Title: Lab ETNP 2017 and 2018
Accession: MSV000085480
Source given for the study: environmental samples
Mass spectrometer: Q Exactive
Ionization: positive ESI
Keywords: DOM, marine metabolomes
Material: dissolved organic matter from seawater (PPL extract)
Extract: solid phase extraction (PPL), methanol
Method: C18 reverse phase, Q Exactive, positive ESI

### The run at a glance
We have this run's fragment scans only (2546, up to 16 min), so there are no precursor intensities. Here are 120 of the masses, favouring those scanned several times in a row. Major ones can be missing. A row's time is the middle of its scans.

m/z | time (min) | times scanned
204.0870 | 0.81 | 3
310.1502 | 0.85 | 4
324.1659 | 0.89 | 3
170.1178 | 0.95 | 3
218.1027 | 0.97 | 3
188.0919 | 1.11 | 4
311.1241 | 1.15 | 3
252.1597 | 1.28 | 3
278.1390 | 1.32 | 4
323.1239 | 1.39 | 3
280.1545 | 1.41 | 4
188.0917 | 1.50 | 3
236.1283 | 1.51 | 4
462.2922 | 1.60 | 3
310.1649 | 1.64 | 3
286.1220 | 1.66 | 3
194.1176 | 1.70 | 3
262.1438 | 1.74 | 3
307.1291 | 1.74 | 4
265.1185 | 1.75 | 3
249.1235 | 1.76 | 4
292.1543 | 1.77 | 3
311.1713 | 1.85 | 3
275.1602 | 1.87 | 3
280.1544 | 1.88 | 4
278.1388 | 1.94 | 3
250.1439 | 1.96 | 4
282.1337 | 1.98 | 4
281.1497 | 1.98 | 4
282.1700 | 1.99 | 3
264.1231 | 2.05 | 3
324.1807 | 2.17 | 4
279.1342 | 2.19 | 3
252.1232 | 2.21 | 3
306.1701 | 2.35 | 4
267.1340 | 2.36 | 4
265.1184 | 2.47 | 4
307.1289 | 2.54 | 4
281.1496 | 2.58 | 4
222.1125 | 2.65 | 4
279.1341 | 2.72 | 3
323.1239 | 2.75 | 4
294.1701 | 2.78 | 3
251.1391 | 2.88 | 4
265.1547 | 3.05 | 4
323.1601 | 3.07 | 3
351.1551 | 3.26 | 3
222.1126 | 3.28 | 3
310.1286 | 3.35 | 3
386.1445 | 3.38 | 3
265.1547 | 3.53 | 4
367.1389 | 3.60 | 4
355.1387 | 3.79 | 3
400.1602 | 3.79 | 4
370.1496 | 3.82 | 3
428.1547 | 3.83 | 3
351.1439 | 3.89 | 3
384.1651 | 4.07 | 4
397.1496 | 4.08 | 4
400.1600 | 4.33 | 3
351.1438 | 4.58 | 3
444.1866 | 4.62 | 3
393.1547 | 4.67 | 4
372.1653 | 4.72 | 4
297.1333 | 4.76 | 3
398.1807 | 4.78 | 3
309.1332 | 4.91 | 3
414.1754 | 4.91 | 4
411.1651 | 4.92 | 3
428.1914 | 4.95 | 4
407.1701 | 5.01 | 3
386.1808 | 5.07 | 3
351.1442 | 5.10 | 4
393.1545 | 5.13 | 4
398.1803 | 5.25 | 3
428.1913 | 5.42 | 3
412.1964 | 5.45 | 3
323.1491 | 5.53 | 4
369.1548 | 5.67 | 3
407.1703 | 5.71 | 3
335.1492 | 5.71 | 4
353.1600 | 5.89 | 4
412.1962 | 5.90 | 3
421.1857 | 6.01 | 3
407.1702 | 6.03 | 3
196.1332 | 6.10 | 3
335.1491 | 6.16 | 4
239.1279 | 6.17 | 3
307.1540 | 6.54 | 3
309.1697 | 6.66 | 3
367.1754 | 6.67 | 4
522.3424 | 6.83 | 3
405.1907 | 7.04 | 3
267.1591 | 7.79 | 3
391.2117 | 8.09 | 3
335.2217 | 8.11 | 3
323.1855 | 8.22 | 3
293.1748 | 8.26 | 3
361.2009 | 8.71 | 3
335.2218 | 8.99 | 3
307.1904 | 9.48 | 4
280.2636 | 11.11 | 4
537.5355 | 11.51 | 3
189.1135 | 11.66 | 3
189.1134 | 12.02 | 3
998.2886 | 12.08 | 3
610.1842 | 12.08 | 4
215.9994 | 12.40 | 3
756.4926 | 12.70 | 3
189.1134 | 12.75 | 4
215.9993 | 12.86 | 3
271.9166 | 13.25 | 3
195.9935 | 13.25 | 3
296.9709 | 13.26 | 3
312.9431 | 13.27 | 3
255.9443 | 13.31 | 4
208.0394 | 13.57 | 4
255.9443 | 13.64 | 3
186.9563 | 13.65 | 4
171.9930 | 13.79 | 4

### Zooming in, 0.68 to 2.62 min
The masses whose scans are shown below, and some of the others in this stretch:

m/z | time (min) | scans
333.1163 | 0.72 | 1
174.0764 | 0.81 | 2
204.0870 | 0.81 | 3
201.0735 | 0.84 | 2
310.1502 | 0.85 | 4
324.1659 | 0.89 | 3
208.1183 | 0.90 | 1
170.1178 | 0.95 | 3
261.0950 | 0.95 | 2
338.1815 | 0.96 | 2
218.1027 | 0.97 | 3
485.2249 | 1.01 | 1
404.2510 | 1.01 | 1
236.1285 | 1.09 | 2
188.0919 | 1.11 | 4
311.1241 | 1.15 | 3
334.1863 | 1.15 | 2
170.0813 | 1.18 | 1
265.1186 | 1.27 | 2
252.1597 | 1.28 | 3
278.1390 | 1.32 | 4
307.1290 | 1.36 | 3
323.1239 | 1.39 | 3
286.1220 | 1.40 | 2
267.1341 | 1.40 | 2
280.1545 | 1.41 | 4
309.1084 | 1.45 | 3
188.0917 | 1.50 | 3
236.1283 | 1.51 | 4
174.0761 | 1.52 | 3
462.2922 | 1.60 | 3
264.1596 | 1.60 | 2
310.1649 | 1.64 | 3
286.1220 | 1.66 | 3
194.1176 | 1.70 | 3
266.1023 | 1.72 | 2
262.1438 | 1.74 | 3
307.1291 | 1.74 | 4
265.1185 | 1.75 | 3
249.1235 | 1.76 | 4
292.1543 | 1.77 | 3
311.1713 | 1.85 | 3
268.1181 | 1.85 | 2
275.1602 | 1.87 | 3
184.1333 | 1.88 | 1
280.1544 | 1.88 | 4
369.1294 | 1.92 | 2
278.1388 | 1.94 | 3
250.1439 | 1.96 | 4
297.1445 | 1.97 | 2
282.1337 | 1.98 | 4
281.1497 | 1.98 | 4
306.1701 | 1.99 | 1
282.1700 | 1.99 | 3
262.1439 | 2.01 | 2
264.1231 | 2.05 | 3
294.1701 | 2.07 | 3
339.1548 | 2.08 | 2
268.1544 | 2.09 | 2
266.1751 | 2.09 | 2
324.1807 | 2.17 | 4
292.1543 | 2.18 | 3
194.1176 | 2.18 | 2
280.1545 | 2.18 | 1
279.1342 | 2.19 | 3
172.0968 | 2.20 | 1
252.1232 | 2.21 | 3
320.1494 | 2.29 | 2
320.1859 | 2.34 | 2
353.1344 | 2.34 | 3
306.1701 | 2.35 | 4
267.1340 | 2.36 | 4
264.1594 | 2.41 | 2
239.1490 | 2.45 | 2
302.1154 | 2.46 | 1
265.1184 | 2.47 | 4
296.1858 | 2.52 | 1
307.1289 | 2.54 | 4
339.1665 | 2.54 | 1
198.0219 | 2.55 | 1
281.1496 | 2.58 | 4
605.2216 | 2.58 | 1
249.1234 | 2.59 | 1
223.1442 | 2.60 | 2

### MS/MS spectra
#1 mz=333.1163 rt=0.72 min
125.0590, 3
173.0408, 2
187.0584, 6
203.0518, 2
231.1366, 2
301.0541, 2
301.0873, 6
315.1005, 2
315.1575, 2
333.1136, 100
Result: Precursor loses C6H10O4 to 187.0584. No confident formula. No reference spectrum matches.

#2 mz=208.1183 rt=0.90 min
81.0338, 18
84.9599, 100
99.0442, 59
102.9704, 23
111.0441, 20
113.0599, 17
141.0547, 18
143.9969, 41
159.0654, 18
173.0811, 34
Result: C8H18NO5+; most likely C8H14O5 as [M+NH4]+. No structure assigned.
Peaks:
- 81.0338 C5H5O+
- 99.0442 C5H7O2+
- 111.0441 C6H7O2+
- 113.0599 C6H9O2+
- 141.0547 C7H9O3+
- 159.0654 C7H11O4+
- 173.0811 C8H13O4+ (H2O + NH3 lost)

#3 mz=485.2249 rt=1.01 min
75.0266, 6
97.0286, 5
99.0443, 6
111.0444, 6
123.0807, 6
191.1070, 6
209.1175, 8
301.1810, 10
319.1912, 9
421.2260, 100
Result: Fragments with one fitting formula: 123.0807 C8H11O+, 111.0444 C6H7O2+, 99.0443 C5H7O2+. Candidate ion formulas, none certain: C22H37N4O4S2+ 0.15. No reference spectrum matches.

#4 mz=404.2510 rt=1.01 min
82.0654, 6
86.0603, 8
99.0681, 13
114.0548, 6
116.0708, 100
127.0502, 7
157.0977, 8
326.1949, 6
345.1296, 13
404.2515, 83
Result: Fragments with one fitting formula: 157.0977 C7H13N2O2+, 127.0502 C5H7N2O2+, 116.0708 C5H10NO2+, 114.0548 C5H8NO2+, 86.0603 C4H8NO+, 82.0654 C5H8N+. Candidate ion formulas, none certain: C17H34N5O6+ 0.10. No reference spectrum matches.

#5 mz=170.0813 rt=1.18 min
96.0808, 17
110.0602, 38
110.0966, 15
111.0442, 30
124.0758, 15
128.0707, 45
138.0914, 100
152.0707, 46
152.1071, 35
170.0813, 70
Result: Composition C8H12NO3+; not identified further.
Peaks:
- 96.0808 C6H10N+ (C2H2O3 lost)
- 110.0602 C6H8NO+ (C2H4O2 lost)
- 111.0442 C6H7O2+ (C2H5NO lost)
- 124.0758 C7H10NO+ (CH2O2 lost)
- 128.0707 C6H10NO2+ (C2H2O lost)
- 152.0707 C8H10NO2+ (H2O lost)
- 170.0813 precursor

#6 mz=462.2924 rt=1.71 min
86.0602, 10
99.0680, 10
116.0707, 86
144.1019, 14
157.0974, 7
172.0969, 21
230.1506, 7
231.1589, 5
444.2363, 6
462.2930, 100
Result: Fragments with one fitting formula: 172.0969 C8H14NO3+, 157.0974 C7H13N2O2+, 144.1019 C7H14NO2+, 116.0707 C5H10NO2+, 86.0602 C4H8NO+. Candidate ion formulas, none certain: C20H40N5O7+ 0.13. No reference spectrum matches.

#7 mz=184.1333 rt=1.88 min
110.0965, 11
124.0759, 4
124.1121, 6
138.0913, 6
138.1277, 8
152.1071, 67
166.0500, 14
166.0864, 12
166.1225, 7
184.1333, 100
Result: C10H18NO2+; most likely C10H17NO2 as [M+H]+. No structure assigned.
Peaks:
- 110.0965 C7H12N+ (C3H6O2 lost)
- 124.0759 C7H10NO+ (C3H8O lost)
- 124.1121 C8H14N+ (C2H4O2 lost)
- 138.0913 C8H12NO+ (C2H6O lost)
- 138.1277 C9H16N+ (CH2O2 lost)
- 152.1071 C9H14NO+ (CH4O lost)
- 166.1225 C10H16NO+ (H2O lost)
- 184.1333 precursor

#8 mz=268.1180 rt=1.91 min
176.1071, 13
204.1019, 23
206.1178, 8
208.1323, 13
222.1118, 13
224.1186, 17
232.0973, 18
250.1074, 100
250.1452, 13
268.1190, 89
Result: C13H18NO5+; most likely C13H17NO5 as [M+H]+. No structure assigned.
Peaks:
- 176.1071 C11H14NO+ (C2H4O4 lost)
- 204.1019 C12H14NO2+ (CH2O2 + H2O lost)
- 206.1178 C12H16NO2+ (CH2O3 lost)
- 222.1118 C12H16NO3+ (CH2O2 lost)
- 232.0973 C13H14NO3+ (2 H2O lost)
- 250.1074 C13H16NO4+ (H2O lost)
- 268.1190 precursor

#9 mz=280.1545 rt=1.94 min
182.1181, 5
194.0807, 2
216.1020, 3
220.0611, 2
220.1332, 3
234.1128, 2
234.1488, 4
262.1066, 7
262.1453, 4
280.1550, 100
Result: Composition C15H22NO4+; not identified further.
Peaks:
- 182.1181 C10H16NO2+ (C5H6O2 lost)
- 194.0807 C10H12NO3+ (C5H10O lost)
- 216.1020 C13H14NO2+
- 220.1332 C13H18NO2+ (C2H4O2 lost)
- 234.1128 C13H16NO3+ (C2H6O lost)
- 234.1488 C14H20NO2+ (CH2O2 lost)
- 280.1550 precursor

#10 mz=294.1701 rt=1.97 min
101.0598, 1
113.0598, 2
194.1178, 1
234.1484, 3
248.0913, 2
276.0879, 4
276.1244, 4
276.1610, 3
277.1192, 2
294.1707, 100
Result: Ion formula probably C16H24NO4+.
Peaks:
- 101.0598 C5H9O2+
- 113.0598 C6H9O2+
- 194.1178 C11H16NO2+
- 234.1484 C14H20NO2+ (C2H4O2 lost)
- 294.1707 precursor

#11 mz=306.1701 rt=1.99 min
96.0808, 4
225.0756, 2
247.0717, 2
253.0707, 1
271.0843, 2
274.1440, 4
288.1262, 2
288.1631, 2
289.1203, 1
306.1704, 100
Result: C17H24NO4+; most likely C17H23NO4 as [M+H]+. No structure assigned.
Chance of each structure for C17H23NO4 [M+H]+:
- COC1CC=C2CCN3CCCC4(O)COC(=O)C=C4C23C1 (0.11)
- COC1CC=C2CCN3CCCC4(CO)OC(=O)C=C4C23C1 (0.03)
- none of these (0.86)
Peaks:
- 96.0808 C6H10N+
- 274.1440 C16H20NO3+ (CH4O lost)
- 306.1704 precursor

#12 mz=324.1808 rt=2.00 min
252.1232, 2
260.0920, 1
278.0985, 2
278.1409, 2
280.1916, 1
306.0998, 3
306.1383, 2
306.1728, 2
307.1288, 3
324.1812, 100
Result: Ion formula probably C17H26NO5+. A better scan would help confirm this.

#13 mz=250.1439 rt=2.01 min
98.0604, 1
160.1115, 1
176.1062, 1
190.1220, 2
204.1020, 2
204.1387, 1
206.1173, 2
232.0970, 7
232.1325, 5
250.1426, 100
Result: Composition C14H20NO3+; not identified further.
Peaks:
- 98.0604 C5H8NO+
- 160.1115 C11H14N+ (C3H6O3 lost)
- 176.1062 C11H14NO+ (C3H6O2 lost)
- 190.1220 C12H16NO+ (C2H4O2 lost)
- 204.1020 C12H14NO2+ (C2H6O lost)
- 204.1387 C13H18NO+ (CH2O2 lost)
- 206.1173 C12H16NO2+ (C2H4O lost)
- 232.1325 C14H18NO2+ (H2O lost)
- 250.1426 precursor

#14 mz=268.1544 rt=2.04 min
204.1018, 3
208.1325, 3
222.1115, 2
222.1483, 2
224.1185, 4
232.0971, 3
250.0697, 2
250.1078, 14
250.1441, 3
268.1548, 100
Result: Composition C14H22NO4+; not identified further.

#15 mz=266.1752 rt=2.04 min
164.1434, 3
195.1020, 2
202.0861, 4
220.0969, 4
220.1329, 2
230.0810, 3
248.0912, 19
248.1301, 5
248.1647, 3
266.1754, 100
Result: Composition C15H24NO3+; not identified further. A better scan would help confirm this.

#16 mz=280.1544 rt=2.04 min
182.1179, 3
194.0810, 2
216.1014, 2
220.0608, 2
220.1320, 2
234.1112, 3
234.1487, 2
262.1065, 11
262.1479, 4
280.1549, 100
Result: Ion formula probably C15H22NO4+.

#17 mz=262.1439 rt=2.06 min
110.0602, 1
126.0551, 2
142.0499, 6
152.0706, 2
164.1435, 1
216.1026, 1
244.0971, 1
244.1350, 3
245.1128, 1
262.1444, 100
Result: Tentatively 4-oxo-4-(4-pentylanilino)but-2-enoic acid, CCCCCc1ccc(NC(=O)C=CC(=O)O)cc1 (C15H19NO3, [M+H]+).
Chance of each structure for C15H19NO3 [M+H]+:
- 4-oxo-4-(4-pentylanilino)but-2-enoic acid, CCCCCc1ccc(NC(=O)C=CC(=O)O)cc1 (0.64)
- O=C1C=C2C(CCN3C(=O)CC4CCCCC243)CO1 (0.12)
- O=C1C=C2CCN3C(=O)CC4CCCCC43C2CO1 (0.06)
- none of these (0.18)
Peaks:
- 110.0602 C6H8NO+
- 126.0551 C6H8NO2+
- 142.0499 C6H8NO3+
- 152.0706 C8H10NO2+
- 164.1435 C11H18N+ (C4H2O3 lost)
- 216.1026 C13H14NO2+ (C2H6O lost)
- 262.1444 precursor

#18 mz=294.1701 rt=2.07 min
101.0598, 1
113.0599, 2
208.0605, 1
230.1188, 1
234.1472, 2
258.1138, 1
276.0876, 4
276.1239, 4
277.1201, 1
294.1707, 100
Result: Ion formula probably C16H24NO4+.
Peaks:
- 101.0598 C5H9O2+
- 113.0599 C6H9O2+
- 208.0605 C10H10NO4+ (C6H14 lost)
- 294.1707 precursor

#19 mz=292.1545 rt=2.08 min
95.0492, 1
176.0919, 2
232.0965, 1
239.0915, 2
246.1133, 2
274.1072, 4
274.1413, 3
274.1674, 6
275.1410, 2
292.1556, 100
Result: C16H22NO4+; most likely C16H21NO4 as [M+H]+. No structure assigned.
Peaks:
- 95.0492 C6H7O+
- 176.0919 C7H14NO4+
- 232.0965 C13H14NO3+ (C3H8O lost)
- 246.1133 C14H16NO3+ (C2H6O lost)
- 292.1556 precursor

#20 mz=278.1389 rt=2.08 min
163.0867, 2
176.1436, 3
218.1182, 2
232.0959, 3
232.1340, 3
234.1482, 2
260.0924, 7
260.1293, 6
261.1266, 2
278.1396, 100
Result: Ion formula probably C15H20NO4+.
Peaks:
- 176.1436 C12H18N+
- 218.1182 C13H16NO2+ (C2H4O2 lost)
- 232.1340 C14H18NO2+ (CH2O2 lost)
- 234.1482 C14H20NO2+ (CO2 lost)
- 260.1293 C15H18NO3+ (H2O lost)
- 278.1396 precursor

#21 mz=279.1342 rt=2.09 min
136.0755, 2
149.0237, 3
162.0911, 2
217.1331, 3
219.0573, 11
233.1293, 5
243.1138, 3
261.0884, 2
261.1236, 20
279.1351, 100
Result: Composition C14H19N2O4+; not identified further. A better scan would help confirm this.
Peaks:
- 136.0755 C8H10NO+
- 149.0237 C8H5O3+
- 162.0911 C10H12NO+
- 217.1331 C13H17N2O+ (CH2O3 lost)
- 233.1293 C13H17N2O2+ (CH2O2 lost)
- 243.1138 C14H15N2O2+ (2 H2O lost)
- 261.1236 C14H17N2O3+ (H2O lost)
- 279.1351 precursor

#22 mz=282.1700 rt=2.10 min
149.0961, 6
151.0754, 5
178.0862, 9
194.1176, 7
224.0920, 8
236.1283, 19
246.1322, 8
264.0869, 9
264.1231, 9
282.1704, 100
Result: C15H24NO4+; most likely C15H23NO4 as [M+H]+. No structure assigned.
Peaks:
- 149.0961 C10H13O+
- 151.0754 C9H11O2+
- 178.0862 C10H12NO2+
- 194.1176 C11H16NO2+ (C4H8O2 lost)
- 224.0920 C11H14NO4+ (C4H10 lost)
- 236.1283 C13H18NO3+ (C2H6O lost)
- 282.1704 precursor

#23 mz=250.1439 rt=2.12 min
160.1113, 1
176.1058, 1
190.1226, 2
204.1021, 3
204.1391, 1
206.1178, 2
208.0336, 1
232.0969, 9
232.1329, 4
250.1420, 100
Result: Precursor loses H2O to 232.1329, CH2O2 to 204.1391, C2H6O to 204.1021, C2H4O2 to 190.1226. No confident formula. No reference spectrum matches.

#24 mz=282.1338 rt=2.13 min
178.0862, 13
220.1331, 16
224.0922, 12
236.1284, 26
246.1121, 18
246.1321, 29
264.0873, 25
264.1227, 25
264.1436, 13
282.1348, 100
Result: C14H20NO5+; most likely C14H19NO5 as [M+H]+. No structure assigned.
Peaks:
- 178.0862 C10H12NO2+
- 220.1331 C13H18NO2+ (CH2O3 lost)
- 224.0922 C11H14NO4+ (C3H6O lost)
- 236.1284 C13H18NO3+ (CH2O2 lost)
- 246.1121 C14H16NO3+ (2 H2O lost)
- 264.1227 C14H18NO4+ (H2O lost)
- 282.1348 precursor

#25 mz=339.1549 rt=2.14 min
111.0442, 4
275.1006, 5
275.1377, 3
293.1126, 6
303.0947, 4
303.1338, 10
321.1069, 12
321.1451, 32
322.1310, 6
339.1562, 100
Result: Ion formula probably C16H23N2O6+.
Peaks:
- 111.0442 C6H7O2+
- 293.1126 C14H17N2O5+ (C2H6O lost)
- 303.1338 C16H19N2O4+ (2 H2O lost)
- 321.1451 C16H21N2O5+ (H2O lost)
- 339.1562 precursor

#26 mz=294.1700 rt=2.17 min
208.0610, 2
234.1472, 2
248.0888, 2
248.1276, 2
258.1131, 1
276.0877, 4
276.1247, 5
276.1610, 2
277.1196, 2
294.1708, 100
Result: Ion formula probably C16H24NO4+.
Peaks:
- 208.0610 C10H10NO4+ (C6H14 lost)
- 248.1276 C14H18NO3+ (C2H6O lost)
- 294.1708 precursor

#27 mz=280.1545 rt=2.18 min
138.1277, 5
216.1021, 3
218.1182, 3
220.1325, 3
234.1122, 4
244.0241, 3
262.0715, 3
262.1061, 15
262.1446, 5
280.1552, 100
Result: Ion formula probably C15H22NO4+.

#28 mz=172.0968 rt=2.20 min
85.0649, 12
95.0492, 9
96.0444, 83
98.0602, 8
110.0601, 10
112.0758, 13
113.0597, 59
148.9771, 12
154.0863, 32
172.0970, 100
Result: Composition C8H14NO3+; not identified further.
Peaks:
- 85.0649 C5H9O+ (C3H5NO2 lost)
- 95.0492 C6H7O+ (C2H7NO2 lost)
- 96.0444 C5H6NO+ (C3H8O2 lost)
- 98.0602 C5H8NO+ (C3H6O2 lost)
- 110.0601 C6H8NO+ (C2H6O2 lost)
- 112.0758 C6H10NO+ (C2H4O2 lost)
- 113.0597 C6H9O2+ (C2H5NO lost)
- 154.0863 C8H12NO2+ (H2O lost)
- 172.0970 precursor

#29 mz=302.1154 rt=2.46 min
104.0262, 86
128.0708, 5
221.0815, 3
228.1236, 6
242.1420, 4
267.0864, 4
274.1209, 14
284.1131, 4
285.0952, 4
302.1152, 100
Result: Ion formula probably C15H21KNO3+. Another ion of the same compound would help confirm this.
Peaks:
- 104.0262 C7H4O+•
- 128.0708 C6H10NO2+
- 274.1209 C14H21KNO2+ (CO lost)
- 302.1152 precursor

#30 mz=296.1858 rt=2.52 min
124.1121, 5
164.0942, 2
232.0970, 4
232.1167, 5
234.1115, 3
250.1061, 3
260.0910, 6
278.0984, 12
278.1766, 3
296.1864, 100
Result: Ion formula probably C16H26NO4+. Another ion of the same compound would help confirm this.

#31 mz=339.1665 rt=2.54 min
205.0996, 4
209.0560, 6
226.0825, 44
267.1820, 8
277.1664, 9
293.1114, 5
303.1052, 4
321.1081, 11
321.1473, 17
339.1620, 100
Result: No confident formula. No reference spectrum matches.

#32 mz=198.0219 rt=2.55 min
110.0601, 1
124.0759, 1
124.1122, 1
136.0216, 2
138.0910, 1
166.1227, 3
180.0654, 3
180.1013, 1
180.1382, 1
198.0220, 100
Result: Fragments with one fitting formula: 110.0601 C6H8NO+. No confident formula. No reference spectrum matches.

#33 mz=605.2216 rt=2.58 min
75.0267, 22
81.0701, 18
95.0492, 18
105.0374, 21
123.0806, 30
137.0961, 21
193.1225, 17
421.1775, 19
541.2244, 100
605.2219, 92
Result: Fragments with one fitting formula: 137.0961 C9H13O+, 123.0806 C8H11O+, 95.0492 C6H7O+, 81.0701 C6H9+. No confident formula. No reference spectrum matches.

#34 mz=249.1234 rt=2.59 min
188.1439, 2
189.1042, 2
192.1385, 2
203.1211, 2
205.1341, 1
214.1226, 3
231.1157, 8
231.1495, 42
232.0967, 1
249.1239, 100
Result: Ion formula probably C13H17N2O3+.

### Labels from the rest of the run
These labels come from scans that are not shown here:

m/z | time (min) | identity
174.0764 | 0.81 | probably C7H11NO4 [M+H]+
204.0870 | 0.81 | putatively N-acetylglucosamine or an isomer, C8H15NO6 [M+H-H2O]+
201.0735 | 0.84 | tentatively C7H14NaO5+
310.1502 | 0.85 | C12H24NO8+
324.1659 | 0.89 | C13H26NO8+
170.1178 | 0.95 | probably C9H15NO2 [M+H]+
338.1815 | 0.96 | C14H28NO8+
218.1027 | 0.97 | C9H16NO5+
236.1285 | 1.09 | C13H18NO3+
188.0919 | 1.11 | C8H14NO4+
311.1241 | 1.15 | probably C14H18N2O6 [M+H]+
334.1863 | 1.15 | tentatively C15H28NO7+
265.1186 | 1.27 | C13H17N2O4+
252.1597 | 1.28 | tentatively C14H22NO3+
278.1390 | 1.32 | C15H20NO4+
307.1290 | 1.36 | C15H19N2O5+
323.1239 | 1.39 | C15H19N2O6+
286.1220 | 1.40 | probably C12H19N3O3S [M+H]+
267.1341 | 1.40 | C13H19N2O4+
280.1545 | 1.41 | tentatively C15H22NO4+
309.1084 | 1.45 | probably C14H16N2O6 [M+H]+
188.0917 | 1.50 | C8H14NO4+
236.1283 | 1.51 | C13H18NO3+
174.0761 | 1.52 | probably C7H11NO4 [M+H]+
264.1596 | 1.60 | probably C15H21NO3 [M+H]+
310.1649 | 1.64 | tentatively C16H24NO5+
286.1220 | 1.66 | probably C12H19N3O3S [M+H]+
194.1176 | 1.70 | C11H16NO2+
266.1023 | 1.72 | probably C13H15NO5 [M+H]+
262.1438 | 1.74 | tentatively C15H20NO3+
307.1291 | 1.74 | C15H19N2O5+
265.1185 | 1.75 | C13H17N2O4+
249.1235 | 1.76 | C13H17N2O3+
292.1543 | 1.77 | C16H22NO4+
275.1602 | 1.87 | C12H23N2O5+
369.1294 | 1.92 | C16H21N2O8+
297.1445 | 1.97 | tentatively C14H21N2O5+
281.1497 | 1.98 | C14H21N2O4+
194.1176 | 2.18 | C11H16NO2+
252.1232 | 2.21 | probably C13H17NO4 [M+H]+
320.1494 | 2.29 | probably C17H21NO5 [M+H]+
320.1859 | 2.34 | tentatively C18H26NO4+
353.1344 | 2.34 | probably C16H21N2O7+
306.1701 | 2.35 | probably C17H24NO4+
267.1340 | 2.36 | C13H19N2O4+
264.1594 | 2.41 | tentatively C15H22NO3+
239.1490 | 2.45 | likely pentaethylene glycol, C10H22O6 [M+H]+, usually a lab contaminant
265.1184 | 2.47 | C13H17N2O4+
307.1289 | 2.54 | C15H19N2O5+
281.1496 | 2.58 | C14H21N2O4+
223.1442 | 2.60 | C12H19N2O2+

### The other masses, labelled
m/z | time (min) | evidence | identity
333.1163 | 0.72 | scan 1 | unassigned
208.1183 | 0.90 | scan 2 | probably C8H14O5 [M+NH4]+
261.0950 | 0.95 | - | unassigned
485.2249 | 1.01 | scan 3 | unassigned
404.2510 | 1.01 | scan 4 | unassigned
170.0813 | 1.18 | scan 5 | C8H12NO3+
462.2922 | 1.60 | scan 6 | unassigned
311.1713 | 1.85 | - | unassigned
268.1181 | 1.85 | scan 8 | probably C13H17NO5 [M+H]+
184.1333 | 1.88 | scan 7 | probably C10H17NO2 [M+H]+
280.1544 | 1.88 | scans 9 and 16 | C15H22NO4+
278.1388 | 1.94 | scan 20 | tentatively C15H20NO4+
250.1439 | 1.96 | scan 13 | C14H20NO3+
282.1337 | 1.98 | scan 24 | probably C14H19NO5 [M+H]+
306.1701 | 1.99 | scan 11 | probably C17H23NO4 [M+H]+
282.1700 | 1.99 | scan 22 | probably C15H23NO4 [M+H]+
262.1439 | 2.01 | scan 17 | tentatively 4-oxo-4-(4-pentylanilino)but-2-enoic acid, C15H19NO3 [M+H]+
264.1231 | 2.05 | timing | probably [M+H-H2O]+ of the molecule that gives 282.1337 (C14H19NO5)
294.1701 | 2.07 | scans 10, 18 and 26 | tentatively C16H24NO4+
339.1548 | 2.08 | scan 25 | tentatively C16H23N2O6+
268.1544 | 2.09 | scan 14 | probably C14H22NO4+
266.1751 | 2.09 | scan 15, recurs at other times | probably C15H24NO3+ (perhaps background, or a peak's tail)
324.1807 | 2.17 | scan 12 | tentatively C17H26NO5+
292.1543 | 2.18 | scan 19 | probably C16H21NO4 [M+H]+
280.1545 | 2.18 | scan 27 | tentatively C15H22NO4+
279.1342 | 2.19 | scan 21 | probably C14H19N2O4+
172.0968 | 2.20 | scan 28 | C8H14NO3+
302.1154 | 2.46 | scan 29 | tentatively C15H21KNO3+
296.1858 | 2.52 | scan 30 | tentatively C16H26NO4+
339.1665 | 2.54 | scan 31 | unassigned
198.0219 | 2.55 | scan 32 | unassigned
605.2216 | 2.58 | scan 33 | unassigned
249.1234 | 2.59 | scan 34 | tentatively C13H17N2O3+

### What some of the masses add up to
- At 1.98 min, 2 masses probably come from one molecule, C14H19NO5: 282.1337 [M+H]+ and 264.1231 [M+H-H2O]+.